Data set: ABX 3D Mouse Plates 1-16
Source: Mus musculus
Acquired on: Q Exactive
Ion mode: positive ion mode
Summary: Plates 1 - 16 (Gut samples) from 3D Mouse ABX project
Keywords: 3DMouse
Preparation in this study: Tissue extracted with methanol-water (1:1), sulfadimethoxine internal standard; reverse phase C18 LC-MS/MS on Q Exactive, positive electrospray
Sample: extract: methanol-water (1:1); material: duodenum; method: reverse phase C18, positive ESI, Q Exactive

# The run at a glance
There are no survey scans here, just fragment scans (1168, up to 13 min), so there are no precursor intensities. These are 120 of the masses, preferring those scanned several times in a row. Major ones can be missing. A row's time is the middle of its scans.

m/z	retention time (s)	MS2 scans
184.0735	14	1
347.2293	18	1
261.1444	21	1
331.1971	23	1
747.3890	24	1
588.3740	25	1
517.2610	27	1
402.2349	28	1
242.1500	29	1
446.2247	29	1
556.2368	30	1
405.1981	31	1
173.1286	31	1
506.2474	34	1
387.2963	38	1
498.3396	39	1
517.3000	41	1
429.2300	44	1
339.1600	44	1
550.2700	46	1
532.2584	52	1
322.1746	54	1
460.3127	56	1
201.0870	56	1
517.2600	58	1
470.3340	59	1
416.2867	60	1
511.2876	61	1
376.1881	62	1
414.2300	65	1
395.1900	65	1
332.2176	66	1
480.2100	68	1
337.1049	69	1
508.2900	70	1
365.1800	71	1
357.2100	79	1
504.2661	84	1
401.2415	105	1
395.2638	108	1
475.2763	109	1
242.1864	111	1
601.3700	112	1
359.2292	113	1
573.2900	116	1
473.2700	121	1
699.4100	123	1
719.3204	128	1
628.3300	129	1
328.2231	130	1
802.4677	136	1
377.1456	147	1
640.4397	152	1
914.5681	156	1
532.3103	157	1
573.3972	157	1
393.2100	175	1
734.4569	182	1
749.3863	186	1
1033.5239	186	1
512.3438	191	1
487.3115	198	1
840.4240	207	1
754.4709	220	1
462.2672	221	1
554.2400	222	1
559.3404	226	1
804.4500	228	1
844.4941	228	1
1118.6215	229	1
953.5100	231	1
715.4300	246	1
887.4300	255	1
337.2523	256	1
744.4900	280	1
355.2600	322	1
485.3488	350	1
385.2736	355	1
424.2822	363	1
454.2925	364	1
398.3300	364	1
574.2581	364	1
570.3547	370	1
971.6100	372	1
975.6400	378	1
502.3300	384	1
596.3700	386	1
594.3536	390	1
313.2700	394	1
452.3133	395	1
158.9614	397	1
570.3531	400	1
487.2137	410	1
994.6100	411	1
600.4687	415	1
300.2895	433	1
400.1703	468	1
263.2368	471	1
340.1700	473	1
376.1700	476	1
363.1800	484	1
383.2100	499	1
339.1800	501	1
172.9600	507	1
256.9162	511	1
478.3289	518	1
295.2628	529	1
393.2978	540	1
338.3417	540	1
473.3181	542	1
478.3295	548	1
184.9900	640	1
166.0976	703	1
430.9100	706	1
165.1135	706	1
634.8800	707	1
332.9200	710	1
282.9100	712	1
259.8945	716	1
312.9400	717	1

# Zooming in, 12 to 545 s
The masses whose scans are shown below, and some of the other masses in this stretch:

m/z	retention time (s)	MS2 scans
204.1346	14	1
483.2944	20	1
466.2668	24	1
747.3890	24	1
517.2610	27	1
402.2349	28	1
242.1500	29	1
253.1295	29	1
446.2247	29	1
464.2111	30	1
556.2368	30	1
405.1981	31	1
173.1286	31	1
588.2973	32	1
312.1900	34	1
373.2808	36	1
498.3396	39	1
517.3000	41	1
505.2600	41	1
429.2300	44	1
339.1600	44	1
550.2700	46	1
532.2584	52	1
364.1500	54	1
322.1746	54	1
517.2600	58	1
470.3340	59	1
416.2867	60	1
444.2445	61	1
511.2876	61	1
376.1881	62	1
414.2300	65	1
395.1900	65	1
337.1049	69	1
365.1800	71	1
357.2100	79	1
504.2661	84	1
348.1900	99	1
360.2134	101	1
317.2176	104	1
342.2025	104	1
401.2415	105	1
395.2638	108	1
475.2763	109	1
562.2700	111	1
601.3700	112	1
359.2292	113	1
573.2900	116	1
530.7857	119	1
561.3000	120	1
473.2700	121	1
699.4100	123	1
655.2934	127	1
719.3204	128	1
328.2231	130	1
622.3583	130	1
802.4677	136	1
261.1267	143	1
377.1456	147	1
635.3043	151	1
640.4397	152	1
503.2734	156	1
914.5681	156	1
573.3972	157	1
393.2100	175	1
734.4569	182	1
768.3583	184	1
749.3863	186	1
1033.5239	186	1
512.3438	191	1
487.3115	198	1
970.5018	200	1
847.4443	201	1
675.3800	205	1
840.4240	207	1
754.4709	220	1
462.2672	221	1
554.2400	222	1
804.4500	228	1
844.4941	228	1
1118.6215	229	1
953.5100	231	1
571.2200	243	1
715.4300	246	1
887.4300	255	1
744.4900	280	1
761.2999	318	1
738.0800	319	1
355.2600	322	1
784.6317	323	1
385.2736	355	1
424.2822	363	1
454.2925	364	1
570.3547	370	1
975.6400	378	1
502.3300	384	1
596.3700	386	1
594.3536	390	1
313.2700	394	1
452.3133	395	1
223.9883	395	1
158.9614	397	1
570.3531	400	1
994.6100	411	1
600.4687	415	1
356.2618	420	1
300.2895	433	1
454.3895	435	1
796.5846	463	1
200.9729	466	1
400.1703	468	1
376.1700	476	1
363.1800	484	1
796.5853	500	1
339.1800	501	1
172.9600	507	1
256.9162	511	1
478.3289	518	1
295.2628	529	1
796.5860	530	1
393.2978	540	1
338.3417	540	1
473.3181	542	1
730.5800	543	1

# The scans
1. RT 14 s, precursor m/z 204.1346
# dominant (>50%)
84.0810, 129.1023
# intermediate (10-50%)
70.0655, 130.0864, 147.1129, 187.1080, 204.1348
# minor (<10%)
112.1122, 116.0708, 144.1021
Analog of N2-Formyl Lysine (NCCCCC(NC=O)C(=O)O); mass difference +29.0265, +CH3N. 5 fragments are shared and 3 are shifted. Formula C8H17N3O3, [M+H]+. The link is tentative.
Annotated peaks: 204.1348: C8H18N3O3+ precursor | 187.1080: C8H15N2O3+ (NH3 lost) | 147.1129: C6H15N2O2+ (C2H3NO lost) | 130.0864: C6H12NO2+ (C2H6N2O lost) | 84.0810: C5H10N+

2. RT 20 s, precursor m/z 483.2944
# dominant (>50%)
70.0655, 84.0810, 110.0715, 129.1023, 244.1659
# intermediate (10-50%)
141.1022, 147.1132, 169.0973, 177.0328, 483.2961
C22H39N6O6+; most likely C22H38N6O6 as [M+H]+. No structure assigned. Likely class: Polypeptides.
Annotated peaks: 483.2961: C22H39N6O6+ precursor | 244.1659: C11H22N3O3+ | 169.0973: C8H13N2O2+ | 147.1132: C6H15N2O2+ | 141.1022: C7H13N2O+ | 110.0715: C5H8N3+ | 84.0810: C5H10N+ | 70.0655: C4H8N+
Possible structures for C22H38N6O6 [M+H]+ (probability): CC(N)C(=O)N1CCCC1C(=O)NC(C)C(=O)N1CCCC1C(=O)NC(CCCCN)C(=O)O (in silico) 0.22 | something else 0.78

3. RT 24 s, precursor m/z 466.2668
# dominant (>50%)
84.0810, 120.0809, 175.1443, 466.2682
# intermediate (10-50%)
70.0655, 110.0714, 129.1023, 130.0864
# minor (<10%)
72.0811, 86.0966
C22H36N5O6+; most likely C22H35N5O6 as [M+H]+. No structure assigned.
Annotated peaks: 466.2682: C22H36N5O6+ precursor | 175.1443: C8H19N2O2+ | 130.0864: C6H12NO2+ | 120.0809: C8H10N+ | 110.0714: C5H8N3+ | 86.0966: C5H12N+ | 84.0810: C5H10N+ | 72.0811: C4H10N+ | 70.0655: C4H8N+
Possible structures for C22H35N5O6 [M+H]+ (probability): CN(C)CCCCC(NC(=O)C(Cc1ccccc1)NC(=O)C(CO)NC(=O)CN)C(=O)O (in silico) 0.22 | something else 0.78

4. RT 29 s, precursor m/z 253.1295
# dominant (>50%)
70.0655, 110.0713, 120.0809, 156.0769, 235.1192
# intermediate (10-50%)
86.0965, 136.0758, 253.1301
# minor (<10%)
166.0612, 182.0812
Ion formula C11H17N4O3+; adduct and structure open. Likely class: Carboxylic acids and derivatives.
Annotated peaks: 253.1301: C11H17N4O3+ precursor | 235.1192: C11H15N4O2+ (H2O lost) | 182.0812: C9H12NO3+ (C2H5N3 lost) | 166.0612: C7H8N3O2+ (C4H9NO lost) | 156.0769: C6H10N3O2+ (C5H7NO lost) | 136.0758: C8H10NO+ | 120.0809: C8H10N+ | 110.0713: C5H8N3+ | 86.0965: C5H12N+ | 70.0655: C4H8N+

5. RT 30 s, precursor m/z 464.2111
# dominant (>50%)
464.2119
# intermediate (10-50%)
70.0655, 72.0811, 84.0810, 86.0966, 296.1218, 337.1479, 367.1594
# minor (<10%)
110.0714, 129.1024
C19H31N5NaO7+; most likely C19H31N5O7 as [M+Na]+. No structure assigned. Likely class: Polypeptides.
Annotated peaks: 464.2119: C19H31N5NaO7+ precursor | 367.1594: C14H24N4NaO6+ (C5H7NO lost) | 337.1479: C13H22N4NaO5+ | 296.1218: C11H19N3NaO5+ | 110.0714: C5H8N3+ | 86.0966: C5H12N+ | 84.0810: C5H10N+ | 72.0811: C4H10N+ | 70.0655: C4H8N+
Possible structures for C19H31N5O7 [M+Na]+ (probability): CC(NC(=O)C1CCCN1C(=O)C(C)NC(=O)C(N)CO)C(=O)N1CCCC1C(=O)O (in silico) 0.21 | something else 0.79

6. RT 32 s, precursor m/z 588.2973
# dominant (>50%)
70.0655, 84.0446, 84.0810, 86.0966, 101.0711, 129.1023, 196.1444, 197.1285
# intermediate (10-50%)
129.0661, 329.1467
C24H42N7O10+; most likely C24H41N7O10 as [M+H]+. No structure assigned. Likely class: Polypeptides.
Annotated peaks: 329.1467: C13H21N4O6+ | 197.1285: C10H17N2O2+ | 196.1444: C10H18N3O+ | 129.0661: C5H9N2O2+ | 101.0711: C4H9N2O+ | 86.0966: C5H12N+ | 84.0810: C5H10N+ | 84.0446: C4H6NO+ | 70.0655: C4H8N+

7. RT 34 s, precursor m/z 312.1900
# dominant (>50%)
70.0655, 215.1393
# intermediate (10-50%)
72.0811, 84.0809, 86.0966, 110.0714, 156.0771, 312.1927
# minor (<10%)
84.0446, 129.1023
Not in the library, but it fragments like prolylprolyllysine (NCCCCC(NC(=O)C1CCCN1C(=O)C1CCCN1)C(=O)O) offset by -29.0265 = -CH3N. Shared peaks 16, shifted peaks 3. Likely C15H25N3O4, observed as [M+H]+. The formula is firmer than the structure.
Annotated peaks: 312.1927: C15H26N3O4+ precursor | 215.1393: C10H19N2O3+ (C5H7NO lost) | 156.0771: C6H10N3O2+ | 110.0714: C5H8N3+ | 86.0966: C5H12N+ | 84.0809: C5H10N+ | 84.0446: C4H6NO+ | 72.0811: C4H10N+ | 70.0655: C4H8N+

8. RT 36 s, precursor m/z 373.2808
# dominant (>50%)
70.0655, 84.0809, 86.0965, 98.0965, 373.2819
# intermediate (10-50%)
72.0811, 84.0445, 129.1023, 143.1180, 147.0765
C18H37N4O4+; most likely C18H36N4O4 as [M+H]+. No structure assigned.
Annotated peaks: 373.2819: C18H37N4O4+ precursor | 147.0765: C5H11N2O3+ | 143.1180: C7H15N2O+ | 98.0965: C6H12N+ | 86.0965: C5H12N+ | 84.0809: C5H10N+ | 84.0445: C4H6NO+ | 72.0811: C4H10N+ | 70.0655: C4H8N+

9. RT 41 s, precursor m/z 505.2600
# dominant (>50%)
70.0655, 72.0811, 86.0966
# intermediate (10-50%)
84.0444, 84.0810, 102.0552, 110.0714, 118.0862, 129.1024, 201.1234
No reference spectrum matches. Candidate ion formulas, none certain: C19H41N2O13+, score 0.12. Fragments with one fitting formula: 118.0862 C5H12NO2+, 110.0714 C5H8N3+, 102.0552 C4H8NO2+, 86.0966 C5H12N+, 84.0810 C5H10N+, 84.0444 C4H6NO+, 72.0811 C4H10N+, 70.0655 C4H8N+. Possible markers: 110.0714 (histidine immonium), 86.0966 (leucine or isoleucine immonium), 84.0810 (lysine or pipecolate immonium).

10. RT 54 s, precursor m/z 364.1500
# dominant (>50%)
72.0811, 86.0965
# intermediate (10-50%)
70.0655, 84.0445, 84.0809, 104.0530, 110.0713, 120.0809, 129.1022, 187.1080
Ion formula C17H22N3O6+; adduct and structure open. This ion alone may not settle the call.
Annotated peaks: 187.1080: C8H15N2O3+ | 120.0809: C8H10N+ | 110.0713: C5H8N3+ | 86.0965: C5H12N+ | 84.0809: C5H10N+ | 84.0445: C4H6NO+ | 72.0811: C4H10N+ | 70.0655: C4H8N+

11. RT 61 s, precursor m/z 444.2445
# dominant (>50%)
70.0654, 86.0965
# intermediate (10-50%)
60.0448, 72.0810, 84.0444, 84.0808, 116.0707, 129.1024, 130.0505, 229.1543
C19H34N5O7+; most likely C19H33N5O7 as [M+H]+. No structure assigned.
Annotated peaks: 229.1543: C11H21N2O3+ | 130.0505: C5H8NO3+ | 116.0707: C5H10NO2+ | 86.0965: C5H12N+ | 84.0808: C5H10N+ | 84.0444: C4H6NO+ | 72.0810: C4H10N+ | 70.0654: C4H8N+ | 60.0448: C2H6NO+

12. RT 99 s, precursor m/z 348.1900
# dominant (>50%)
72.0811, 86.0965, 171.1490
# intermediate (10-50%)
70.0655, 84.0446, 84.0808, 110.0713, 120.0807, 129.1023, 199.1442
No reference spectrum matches. No formula scored well. Fragments with one fitting formula: 120.0807 C8H10N+, 110.0713 C5H8N3+, 86.0965 C5H12N+, 84.0808 C5H10N+, 84.0446 C4H6NO+, 72.0811 C4H10N+, 70.0655 C4H8N+. Possible markers: 120.0807 (phenylalanine immonium), 110.0713 (histidine immonium), 86.0965 (leucine or isoleucine immonium).

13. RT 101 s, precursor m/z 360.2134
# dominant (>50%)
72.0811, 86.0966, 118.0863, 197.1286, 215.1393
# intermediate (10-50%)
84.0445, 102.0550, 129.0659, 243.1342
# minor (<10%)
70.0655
[M+H]+ of C16H29N3O6; a weak lead is Glu-Ile-Val, CCC(C)C(NC(=O)C(N)CCC(=O)O)C(=O)NC(C(=O)O)C(C)C or something close to it. Likely class: Polypeptides.
Annotated peaks: 243.1342: C11H19N2O4+ | 215.1393: C10H19N2O3+ | 197.1286: C10H17N2O2+ | 129.0659: C5H9N2O2+ | 118.0863: C5H12NO2+ | 102.0550: C4H8NO2+ | 86.0966: C5H12N+ | 84.0445: C4H6NO+ | 72.0811: C4H10N+ | 70.0655: C4H8N+
Possible structures for C16H29N3O6 [M+H]+ (probability): Glu-Ile-Val, CCC(C)C(NC(=O)C(N)CCC(=O)O)C(=O)NC(C(=O)O)C(C)C 0.34 | Glu-Leu-Val, CC(C)CC(NC(=O)C(N)CCC(=O)O)C(=O)NC(C(=O)O)C(C)C 0.09 | something else 0.57

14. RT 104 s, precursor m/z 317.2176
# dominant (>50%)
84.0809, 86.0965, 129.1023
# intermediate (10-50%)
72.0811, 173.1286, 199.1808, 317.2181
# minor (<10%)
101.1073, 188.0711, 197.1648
C14H29N4O4+; most likely C14H28N4O4 as [M+H]+. No structure assigned. Likely class: Polypeptides.
Annotated peaks: 317.2181: C14H29N4O4+ precursor | 199.1808: C11H23N2O+ | 197.1648: C11H21N2O+ | 173.1286: C8H17N2O2+ | 101.1073: C5H13N2+ | 86.0965: C5H12N+ | 84.0809: C5H10N+ | 72.0811: C4H10N+

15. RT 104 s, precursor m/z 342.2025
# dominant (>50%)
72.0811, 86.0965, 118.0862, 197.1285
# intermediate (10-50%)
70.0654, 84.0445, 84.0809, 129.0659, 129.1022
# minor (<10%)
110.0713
Comes out with scan 13, and together they fit one molecule, C16H29N3O6, as [M+H]+ there and [M+H-H2O]+ here. The ion is then C16H28N3O5+.
Annotated peaks: 197.1285: C10H17N2O2+ | 129.0659: C5H9N2O2+ | 118.0862: C5H12NO2+ | 110.0713: C5H8N3+ | 86.0965: C5H12N+ | 84.0809: C5H10N+ | 84.0445: C4H6NO+ | 72.0811: C4H10N+ | 70.0654: C4H8N+
Possible structures (probability): Glu-Ile-Val, CCC(C)C(NC(=O)C(N)CCC(=O)O)C(=O)NC(C(=O)O)C(C)C as [M+H-H2O]+ 0.11 | CCC(C)C(NC(=O)C1CCC(=O)N1)C(=O)NC(C(=O)O)C(C)C as [M+H]+ (in silico) 0.09 | something else 0.80

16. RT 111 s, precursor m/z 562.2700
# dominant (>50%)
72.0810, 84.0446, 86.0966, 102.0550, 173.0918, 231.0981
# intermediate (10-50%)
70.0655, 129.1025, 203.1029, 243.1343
C23H40N5O11+; most likely C23H39N5O11 as [M+H]+. No structure assigned.
Annotated peaks: 243.1343: C11H19N2O4+ | 231.0981: C9H15N2O5+ | 203.1029: C8H15N2O4+ | 173.0918: C7H13N2O3+ | 102.0550: C4H8NO2+ | 86.0966: C5H12N+ | 84.0446: C4H6NO+ | 72.0810: C4H10N+ | 70.0655: C4H8N+

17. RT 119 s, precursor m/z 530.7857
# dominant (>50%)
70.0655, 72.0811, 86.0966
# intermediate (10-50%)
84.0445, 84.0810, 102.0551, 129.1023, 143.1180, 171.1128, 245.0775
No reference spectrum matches. No formula scored well. Fragments with one fitting formula: 171.1128 C8H15N2O2+, 143.1180 C7H15N2O+, 102.0551 C4H8NO2+, 86.0966 C5H12N+, 84.0810 C5H10N+, 84.0445 C4H6NO+, 72.0811 C4H10N+, 70.0655 C4H8N+. Possible markers: 86.0966 (leucine or isoleucine immonium), 84.0810 (lysine or pipecolate immonium), 84.0445 (glutamate or glutamine fragment).

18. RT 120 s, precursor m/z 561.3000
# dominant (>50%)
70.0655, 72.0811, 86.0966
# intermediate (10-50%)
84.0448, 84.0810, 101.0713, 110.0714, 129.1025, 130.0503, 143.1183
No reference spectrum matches. No formula scored well. Fragments with one fitting formula: 143.1183 C7H15N2O+, 130.0503 C5H8NO3+, 110.0714 C5H8N3+, 101.0713 C4H9N2O+, 86.0966 C5H12N+, 84.0810 C5H10N+, 84.0448 C4H6NO+, 72.0811 C4H10N+, 70.0655 C4H8N+. Possible markers: 110.0714 (histidine immonium), 86.0966 (leucine or isoleucine immonium), 84.0810 (lysine or pipecolate immonium).

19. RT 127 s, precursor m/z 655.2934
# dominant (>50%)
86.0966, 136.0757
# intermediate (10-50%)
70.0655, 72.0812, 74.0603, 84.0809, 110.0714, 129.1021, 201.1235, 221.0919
C28H43N6O12+; most likely C28H42N6O12 as [M+H]+. No structure assigned. Likely class: Polypeptides.
Annotated peaks: 221.0919: C11H13N2O3+ | 201.1235: C9H17N2O3+ | 136.0757: C8H10NO+ | 110.0714: C5H8N3+ | 86.0966: C5H12N+ | 84.0809: C5H10N+ | 74.0603: C3H8NO+ | 72.0812: C4H10N+ | 70.0655: C4H8N+

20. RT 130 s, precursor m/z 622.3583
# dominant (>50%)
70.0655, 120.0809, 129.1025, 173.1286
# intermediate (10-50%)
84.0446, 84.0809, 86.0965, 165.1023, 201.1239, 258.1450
C29H48N7O8+; most likely C29H47N7O8 as [M+H]+. No structure assigned. Likely class: Polypeptides.
Annotated peaks: 258.1450: C11H20N3O4+ | 201.1239: C9H17N2O3+ | 173.1286: C8H17N2O2+ | 165.1023: C9H13N2O+ | 120.0809: C8H10N+ | 86.0965: C5H12N+ | 84.0809: C5H10N+ | 84.0446: C4H6NO+ | 70.0655: C4H8N+
Possible structures for C29H47N7O8 [M+H]+ (probability): CCC(C)C(NC(=O)C(N)CO)C(=O)NC(Cc1ccccc1)C(=O)NC(CCC(N)=O)C(=O)NC(CCCCN)C(=O)O (in silico) 0.19 | something else 0.81

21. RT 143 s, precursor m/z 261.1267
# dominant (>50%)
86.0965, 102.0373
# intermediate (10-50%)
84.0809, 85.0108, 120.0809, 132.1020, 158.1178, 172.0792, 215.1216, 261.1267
C11H21N2O3S+; most likely C11H20N2O3S as [M+H]+. No structure assigned. Likely class: Carboxylic acids and derivatives.
Annotated peaks: 261.1267: C11H21N2O3S+ precursor | 215.1216: C10H19N2OS+ (CH2O2 lost) | 172.0792: C8H14NOS+ (C3H7NO2 lost) | 158.1178: C8H16NO2+ | 132.1020: C6H14NO2+ | 120.0809: C8H10N+ | 102.0373: C4H8NS+ | 86.0965: C5H12N+ | 85.0108: C4H5S+ | 84.0809: C5H10N+

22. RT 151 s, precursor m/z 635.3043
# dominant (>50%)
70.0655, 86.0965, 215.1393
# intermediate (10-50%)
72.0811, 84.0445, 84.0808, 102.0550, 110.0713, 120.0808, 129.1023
Ion formula C29H43N6O10+; adduct and structure open.
Annotated peaks: 215.1393: C10H19N2O3+ | 120.0808: C8H10N+ | 110.0713: C5H8N3+ | 102.0550: C4H8NO2+ | 86.0965: C5H12N+ | 84.0808: C5H10N+ | 84.0445: C4H6NO+ | 72.0811: C4H10N+ | 70.0655: C4H8N+

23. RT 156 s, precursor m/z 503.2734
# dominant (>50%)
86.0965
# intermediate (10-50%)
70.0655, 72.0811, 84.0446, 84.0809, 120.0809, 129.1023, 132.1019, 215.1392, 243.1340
Ion formula probably C22H39N4O9+.
Annotated peaks: 243.1340: C11H19N2O4+ | 215.1392: C10H19N2O3+ | 132.1019: C6H14NO2+ | 120.0809: C8H10N+ | 86.0965: C5H12N+ | 84.0809: C5H10N+ | 84.0446: C4H6NO+ | 72.0811: C4H10N+ | 70.0655: C4H8N+

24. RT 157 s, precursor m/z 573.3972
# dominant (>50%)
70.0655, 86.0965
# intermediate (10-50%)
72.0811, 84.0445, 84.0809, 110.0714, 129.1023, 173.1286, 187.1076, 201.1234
C27H53N6O7+; most likely C27H52N6O7 as [M+H]+. No structure assigned. Likely class: Carboxylic acids and derivatives.
Annotated peaks: 201.1234: C9H17N2O3+ | 187.1076: C8H15N2O3+ | 173.1286: C8H17N2O2+ | 110.0714: C5H8N3+ | 86.0965: C5H12N+ | 84.0809: C5H10N+ | 84.0445: C4H6NO+ | 72.0811: C4H10N+ | 70.0655: C4H8N+

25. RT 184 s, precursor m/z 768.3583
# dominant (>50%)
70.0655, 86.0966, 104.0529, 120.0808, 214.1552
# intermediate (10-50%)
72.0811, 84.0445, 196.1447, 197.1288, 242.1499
Ion formula C34H54N7O11S+; adduct and structure open. Likely class: Carboxylic acids and derivatives.
Annotated peaks: 242.1499: C11H20N3O3+ | 214.1552: C10H20N3O2+ | 197.1288: C10H17N2O2+ | 196.1447: C10H18N3O+ | 120.0808: C8H10N+ | 104.0529: C4H10NS+ | 86.0966: C5H12N+ | 84.0445: C4H6NO+ | 72.0811: C4H10N+ | 70.0655: C4H8N+

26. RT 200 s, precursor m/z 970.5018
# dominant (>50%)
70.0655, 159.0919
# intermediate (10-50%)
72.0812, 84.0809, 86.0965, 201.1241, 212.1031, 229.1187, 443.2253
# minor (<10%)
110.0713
C45H68N11O13+; most likely C45H67N11O13 as [M+H]+. No structure assigned. Likely class: Polypeptides.
Annotated peaks: 229.1187: C10H17N2O4+ | 212.1031: C9H14N3O3+ | 201.1241: C9H17N2O3+ | 159.0919: C10H11N2+ | 110.0713: C5H8N3+ | 86.0965: C5H12N+ | 84.0809: C5H10N+ | 72.0812: C4H10N+ | 70.0655: C4H8N+

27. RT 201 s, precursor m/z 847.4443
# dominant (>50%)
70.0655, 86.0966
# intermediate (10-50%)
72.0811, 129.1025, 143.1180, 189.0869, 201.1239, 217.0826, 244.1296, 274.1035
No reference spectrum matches. No formula scored well. Fragments with one fitting formula: 143.1180 C7H15N2O+, 86.0966 C5H12N+, 72.0811 C4H10N+, 70.0655 C4H8N+. Possible markers: 86.0966 (leucine or isoleucine immonium), 70.0655 (proline immonium).

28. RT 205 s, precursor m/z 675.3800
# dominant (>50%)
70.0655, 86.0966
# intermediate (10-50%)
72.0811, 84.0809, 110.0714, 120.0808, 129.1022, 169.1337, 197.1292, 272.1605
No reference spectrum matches. No formula scored well. Fragments with one fitting formula: 169.1337 C9H17N2O+, 120.0808 C8H10N+, 110.0714 C5H8N3+, 86.0966 C5H12N+, 84.0809 C5H10N+, 72.0811 C4H10N+, 70.0655 C4H8N+. Possible markers: 120.0808 (phenylalanine immonium), 110.0714 (histidine immonium), 86.0966 (leucine or isoleucine immonium).

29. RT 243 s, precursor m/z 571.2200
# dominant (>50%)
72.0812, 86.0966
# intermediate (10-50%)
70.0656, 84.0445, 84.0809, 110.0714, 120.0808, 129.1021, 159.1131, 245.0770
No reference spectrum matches. Candidate ion formulas, none certain: C19H35N6O14+, score 0.11; C18H39N2O18+, score 0.09; C31H31N4O7+, score 0.09. Fragments with one fitting formula: 159.1131 C7H15N2O2+, 120.0808 C8H10N+, 110.0714 C5H8N3+, 86.0966 C5H12N+, 84.0809 C5H10N+, 84.0445 C4H6NO+, 72.0812 C4H10N+, 70.0656 C4H8N+. Possible markers: 120.0808 (phenylalanine immonium), 86.0966 (leucine or isoleucine immonium), 84.0809 (lysine or pipecolate immonium).

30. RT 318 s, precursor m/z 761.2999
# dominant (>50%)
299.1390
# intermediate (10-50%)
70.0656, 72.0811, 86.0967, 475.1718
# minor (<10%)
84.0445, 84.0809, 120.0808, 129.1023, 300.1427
Ion formula probably C39H45N4O12+.
Annotated peaks: 475.1718: C23H27N2O9+ | 299.1390: C17H19N2O3+ | 120.0808: C8H10N+ | 86.0967: C5H12N+ | 84.0809: C5H10N+ | 84.0445: C4H6NO+ | 72.0811: C4H10N+ | 70.0656: C4H8N+

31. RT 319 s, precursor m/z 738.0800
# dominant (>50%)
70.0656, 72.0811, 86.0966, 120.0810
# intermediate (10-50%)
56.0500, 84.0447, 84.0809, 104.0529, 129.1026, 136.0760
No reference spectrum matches. No formula scored well. Fragments with one fitting formula: 136.0760 C8H10NO+, 120.0810 C8H10N+, 86.0966 C5H12N+, 84.0809 C5H10N+, 84.0447 C4H6NO+, 72.0811 C4H10N+, 70.0656 C4H8N+, 56.0500 C3H6N+. Possible markers: 136.0760 (tyrosine immonium), 120.0810 (phenylalanine immonium), 86.0966 (leucine or isoleucine immonium).

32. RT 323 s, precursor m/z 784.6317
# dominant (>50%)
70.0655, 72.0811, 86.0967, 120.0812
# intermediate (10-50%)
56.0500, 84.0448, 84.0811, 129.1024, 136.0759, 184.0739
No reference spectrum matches. No formula scored well. Fragments with one fitting formula: 136.0759 C8H10NO+, 120.0812 C8H10N+, 86.0967 C5H12N+, 84.0811 C5H10N+, 84.0448 C4H6NO+, 72.0811 C4H10N+, 70.0655 C4H8N+, 56.0500 C3H6N+. Possible markers: 136.0759 (tyrosine immonium), 120.0812 (phenylalanine immonium), 84.0811 (lysine or pipecolate immonium).

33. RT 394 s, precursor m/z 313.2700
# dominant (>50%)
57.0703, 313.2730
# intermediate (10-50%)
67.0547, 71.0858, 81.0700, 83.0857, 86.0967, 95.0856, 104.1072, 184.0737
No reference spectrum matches. No formula scored well. Fragments with one fitting formula: 104.1072 C5H14NO+, 95.0856 C7H11+, 86.0967 C5H12N+, 83.0857 C6H11+, 81.0700 C6H9+, 71.0858 C5H11+, 67.0547 C5H7+, 57.0703 C4H9+. Possible markers: 104.1072 (choline).

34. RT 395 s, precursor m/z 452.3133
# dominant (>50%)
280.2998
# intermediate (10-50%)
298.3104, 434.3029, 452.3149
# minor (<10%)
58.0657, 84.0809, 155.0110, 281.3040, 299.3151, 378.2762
A weak lead: LPE O-17:1, C22H46NO6P, [M+H]+.
Annotated peaks: 452.3149: C22H47NO6P+ precursor | 434.3029: C22H45NO5P+ (H2O lost) | 378.2762: C19H41NO4P+ (C3H6O2 lost) | 298.3104: C19H40NO+ | 280.2998: C19H38N+ | 155.0110: C3H8O5P+ | 84.0809: C5H10N+ | 58.0657: C3H8N+

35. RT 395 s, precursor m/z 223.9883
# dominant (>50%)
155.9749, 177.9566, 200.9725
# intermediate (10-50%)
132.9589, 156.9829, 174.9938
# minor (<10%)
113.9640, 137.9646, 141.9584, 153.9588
Reads as inorganic or metal-containing ion.

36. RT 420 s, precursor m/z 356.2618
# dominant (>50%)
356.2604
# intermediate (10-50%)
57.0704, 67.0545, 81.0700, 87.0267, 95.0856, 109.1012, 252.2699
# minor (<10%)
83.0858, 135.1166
C20H38NO2S+; most likely C20H37NO2S as [M+H]+. No structure assigned. Likely class: Carboxylic acids and derivatives.
Annotated peaks: 356.2604: C20H38NO2S+ precursor | 252.2699: C17H34N+ | 135.1166: C10H15+ | 109.1012: C8H13+ | 95.0856: C7H11+ | 87.0267: C4H7S+ | 83.0858: C6H11+ | 81.0700: C6H9+ | 67.0545: C5H7+ | 57.0704: C4H9+
Possible structures for C20H37NO2S [M+H]+ (probability): CCCCCC=CCC=CCCCCCCCNC(CS)C(=O)O (in silico) 0.19 | something else 0.81

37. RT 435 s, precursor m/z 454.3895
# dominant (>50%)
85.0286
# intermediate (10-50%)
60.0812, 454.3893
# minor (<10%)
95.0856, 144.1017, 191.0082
Level 3: CAR 20:1 | C27H51NO4 | [M+H]+. The chain is known only by its carbons and double bonds.
Annotated peaks: 454.3893: C27H52NO4+ precursor | 85.0286: C4H5O2+ | 60.0812: C3H10N+

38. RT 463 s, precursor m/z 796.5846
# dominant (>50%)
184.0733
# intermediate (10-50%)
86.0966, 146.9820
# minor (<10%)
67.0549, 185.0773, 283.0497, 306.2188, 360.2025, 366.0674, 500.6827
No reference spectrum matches. No formula scored well. Fragments with one fitting formula: 86.0966 C5H12N+, 67.0549 C5H7+.

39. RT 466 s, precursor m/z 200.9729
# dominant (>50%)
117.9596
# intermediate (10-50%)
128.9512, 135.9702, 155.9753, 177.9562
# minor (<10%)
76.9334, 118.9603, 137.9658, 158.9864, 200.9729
Reads as inorganic or metal-containing ion.

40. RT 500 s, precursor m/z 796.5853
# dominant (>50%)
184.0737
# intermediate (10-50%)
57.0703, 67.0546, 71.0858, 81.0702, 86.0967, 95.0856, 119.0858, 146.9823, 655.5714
Ion formula C45H83NO8P+; adduct and structure open. Likely class: Glycerophospholipids.
Annotated peaks: 184.0737: C5H15NO4P+ | 119.0858: C9H11+ | 95.0856: C7H11+ | 86.0967: C5H12N+ | 81.0702: C6H9+ | 71.0858: C5H11+ | 67.0546: C5H7+ | 57.0703: C4H9+

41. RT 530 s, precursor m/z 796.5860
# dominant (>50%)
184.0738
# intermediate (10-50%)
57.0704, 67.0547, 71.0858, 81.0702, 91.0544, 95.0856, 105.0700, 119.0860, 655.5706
Ion formula C45H83NO8P+; adduct and structure open. Likely class: Glycerophospholipids.
Annotated peaks: 184.0738: C5H15NO4P+ | 119.0860: C9H11+ | 105.0700: C8H9+ | 95.0856: C7H11+ | 91.0544: C7H7+ | 81.0702: C6H9+ | 71.0858: C5H11+ | 67.0547: C5H7+ | 57.0704: C4H9+

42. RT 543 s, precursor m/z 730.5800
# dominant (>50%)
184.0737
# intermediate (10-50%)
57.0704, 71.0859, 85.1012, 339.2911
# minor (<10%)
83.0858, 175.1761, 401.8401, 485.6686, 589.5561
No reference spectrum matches. No formula scored well. Fragments with one fitting formula: 85.1012 C6H13+, 83.0858 C6H11+, 71.0859 C5H11+, 57.0704 C4H9+.

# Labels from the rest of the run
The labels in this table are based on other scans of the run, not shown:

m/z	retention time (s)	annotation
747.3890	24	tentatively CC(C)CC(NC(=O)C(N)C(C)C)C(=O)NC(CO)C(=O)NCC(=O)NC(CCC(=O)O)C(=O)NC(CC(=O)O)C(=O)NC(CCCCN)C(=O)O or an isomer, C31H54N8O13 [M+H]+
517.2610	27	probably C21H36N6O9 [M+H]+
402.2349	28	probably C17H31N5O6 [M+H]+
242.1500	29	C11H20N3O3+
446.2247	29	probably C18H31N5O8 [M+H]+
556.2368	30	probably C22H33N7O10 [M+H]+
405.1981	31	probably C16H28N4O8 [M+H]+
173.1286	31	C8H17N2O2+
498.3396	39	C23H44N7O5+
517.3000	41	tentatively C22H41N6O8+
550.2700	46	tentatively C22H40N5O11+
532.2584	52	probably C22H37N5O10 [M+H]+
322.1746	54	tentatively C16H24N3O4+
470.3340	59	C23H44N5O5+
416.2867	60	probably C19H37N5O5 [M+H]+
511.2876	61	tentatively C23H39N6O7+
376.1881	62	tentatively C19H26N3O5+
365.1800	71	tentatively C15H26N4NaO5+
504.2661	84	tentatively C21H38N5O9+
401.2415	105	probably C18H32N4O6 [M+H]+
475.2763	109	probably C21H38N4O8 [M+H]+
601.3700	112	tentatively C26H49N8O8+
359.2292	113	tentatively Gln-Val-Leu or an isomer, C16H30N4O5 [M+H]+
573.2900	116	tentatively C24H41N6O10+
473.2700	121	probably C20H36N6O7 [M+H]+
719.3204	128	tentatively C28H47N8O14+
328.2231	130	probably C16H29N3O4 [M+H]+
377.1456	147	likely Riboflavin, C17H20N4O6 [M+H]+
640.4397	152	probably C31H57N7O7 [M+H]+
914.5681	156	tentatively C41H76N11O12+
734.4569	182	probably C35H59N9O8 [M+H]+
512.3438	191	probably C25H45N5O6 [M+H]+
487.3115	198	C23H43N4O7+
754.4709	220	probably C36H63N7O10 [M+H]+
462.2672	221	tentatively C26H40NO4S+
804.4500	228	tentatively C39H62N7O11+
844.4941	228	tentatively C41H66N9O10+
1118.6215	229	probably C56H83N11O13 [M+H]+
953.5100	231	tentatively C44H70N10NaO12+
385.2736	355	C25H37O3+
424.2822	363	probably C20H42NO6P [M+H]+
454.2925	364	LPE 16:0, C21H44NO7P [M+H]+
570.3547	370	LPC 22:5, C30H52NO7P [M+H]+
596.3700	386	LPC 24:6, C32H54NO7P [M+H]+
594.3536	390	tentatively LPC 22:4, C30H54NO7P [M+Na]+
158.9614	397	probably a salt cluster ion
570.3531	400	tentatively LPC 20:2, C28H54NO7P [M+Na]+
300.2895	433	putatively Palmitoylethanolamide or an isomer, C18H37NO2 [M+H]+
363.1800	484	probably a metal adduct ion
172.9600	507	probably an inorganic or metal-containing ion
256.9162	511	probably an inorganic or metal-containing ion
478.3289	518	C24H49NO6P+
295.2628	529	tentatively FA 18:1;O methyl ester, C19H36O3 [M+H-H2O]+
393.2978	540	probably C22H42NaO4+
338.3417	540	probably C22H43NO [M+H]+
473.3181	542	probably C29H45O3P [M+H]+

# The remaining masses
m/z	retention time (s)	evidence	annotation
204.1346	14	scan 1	probably C8H17N3O3 [M+H]+
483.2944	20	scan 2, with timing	probably [M+NH4]+ of the molecule that gives 466.2668 (C22H35N5O6)
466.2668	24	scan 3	probably C22H35N5O6 [M+H]+
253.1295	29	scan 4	C11H17N4O3+
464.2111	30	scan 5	probably C19H31N5O7 [M+Na]+
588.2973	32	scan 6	probably C24H41N7O10 [M+H]+
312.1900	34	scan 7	probably C15H25N3O4 [M+H]+
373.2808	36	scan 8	probably C18H36N4O4 [M+H]+
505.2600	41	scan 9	no label
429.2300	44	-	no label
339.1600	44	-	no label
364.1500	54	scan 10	probably C17H22N3O6+
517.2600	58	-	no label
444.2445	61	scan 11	probably C19H33N5O7 [M+H]+
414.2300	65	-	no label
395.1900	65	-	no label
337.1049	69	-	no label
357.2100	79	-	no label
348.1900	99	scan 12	no label
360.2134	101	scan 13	tentatively Glu-Ile-Val or an isomer, C16H29N3O6 [M+H]+
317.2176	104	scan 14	probably C14H28N4O4 [M+H]+
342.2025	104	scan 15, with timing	probably [M+H-H2O]+ of the molecule that gives 360.2134 (tentatively Glu-Ile-Val or an isomer)
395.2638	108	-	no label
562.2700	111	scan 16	probably C23H39N5O11 [M+H]+
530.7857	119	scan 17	no label
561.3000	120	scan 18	no label
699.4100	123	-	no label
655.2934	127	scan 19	probably C28H42N6O12 [M+H]+
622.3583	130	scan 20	probably C29H47N7O8 [M+H]+
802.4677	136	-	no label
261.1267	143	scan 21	probably C11H20N2O3S [M+H]+
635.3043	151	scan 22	C29H43N6O10+
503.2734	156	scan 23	tentatively C22H39N4O9+
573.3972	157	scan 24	probably C27H52N6O7 [M+H]+
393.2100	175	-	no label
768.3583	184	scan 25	C34H54N7O11S+
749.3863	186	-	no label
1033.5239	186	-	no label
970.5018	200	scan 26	probably C45H67N11O13 [M+H]+
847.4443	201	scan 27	no label
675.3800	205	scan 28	no label
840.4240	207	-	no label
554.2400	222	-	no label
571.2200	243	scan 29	no label
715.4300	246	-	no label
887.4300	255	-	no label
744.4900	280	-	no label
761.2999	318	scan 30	tentatively C39H45N4O12+
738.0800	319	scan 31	no label
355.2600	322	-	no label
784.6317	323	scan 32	no label
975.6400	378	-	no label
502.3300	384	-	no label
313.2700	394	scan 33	no label
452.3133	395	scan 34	tentatively LPE O-17:1, C22H46NO6P [M+H]+
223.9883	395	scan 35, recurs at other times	probably an inorganic or metal-containing ion (perhaps background, or a peak's tail)
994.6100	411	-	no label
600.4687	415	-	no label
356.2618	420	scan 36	probably C20H37NO2S [M+H]+
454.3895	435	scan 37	CAR 20:1, C27H51NO4 [M+H]+
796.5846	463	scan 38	no label
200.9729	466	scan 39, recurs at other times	probably an inorganic or metal-containing ion (perhaps background, or a peak's tail)
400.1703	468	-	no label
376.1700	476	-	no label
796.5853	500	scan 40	C45H83NO8P+
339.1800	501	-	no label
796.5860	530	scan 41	C45H83NO8P+
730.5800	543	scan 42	no label

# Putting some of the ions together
- At 24 s, 2 masses probably come from one molecule, C22H35N5O6: 466.2668 [M+H]+ and 483.2944 [M+NH4]+.
- At 101 s, 2 masses probably come from one molecule, tentatively Glu-Ile-Val or an isomer (C16H29N3O6): 360.2134 [M+H]+ and 342.2025 [M+H-H2O]+.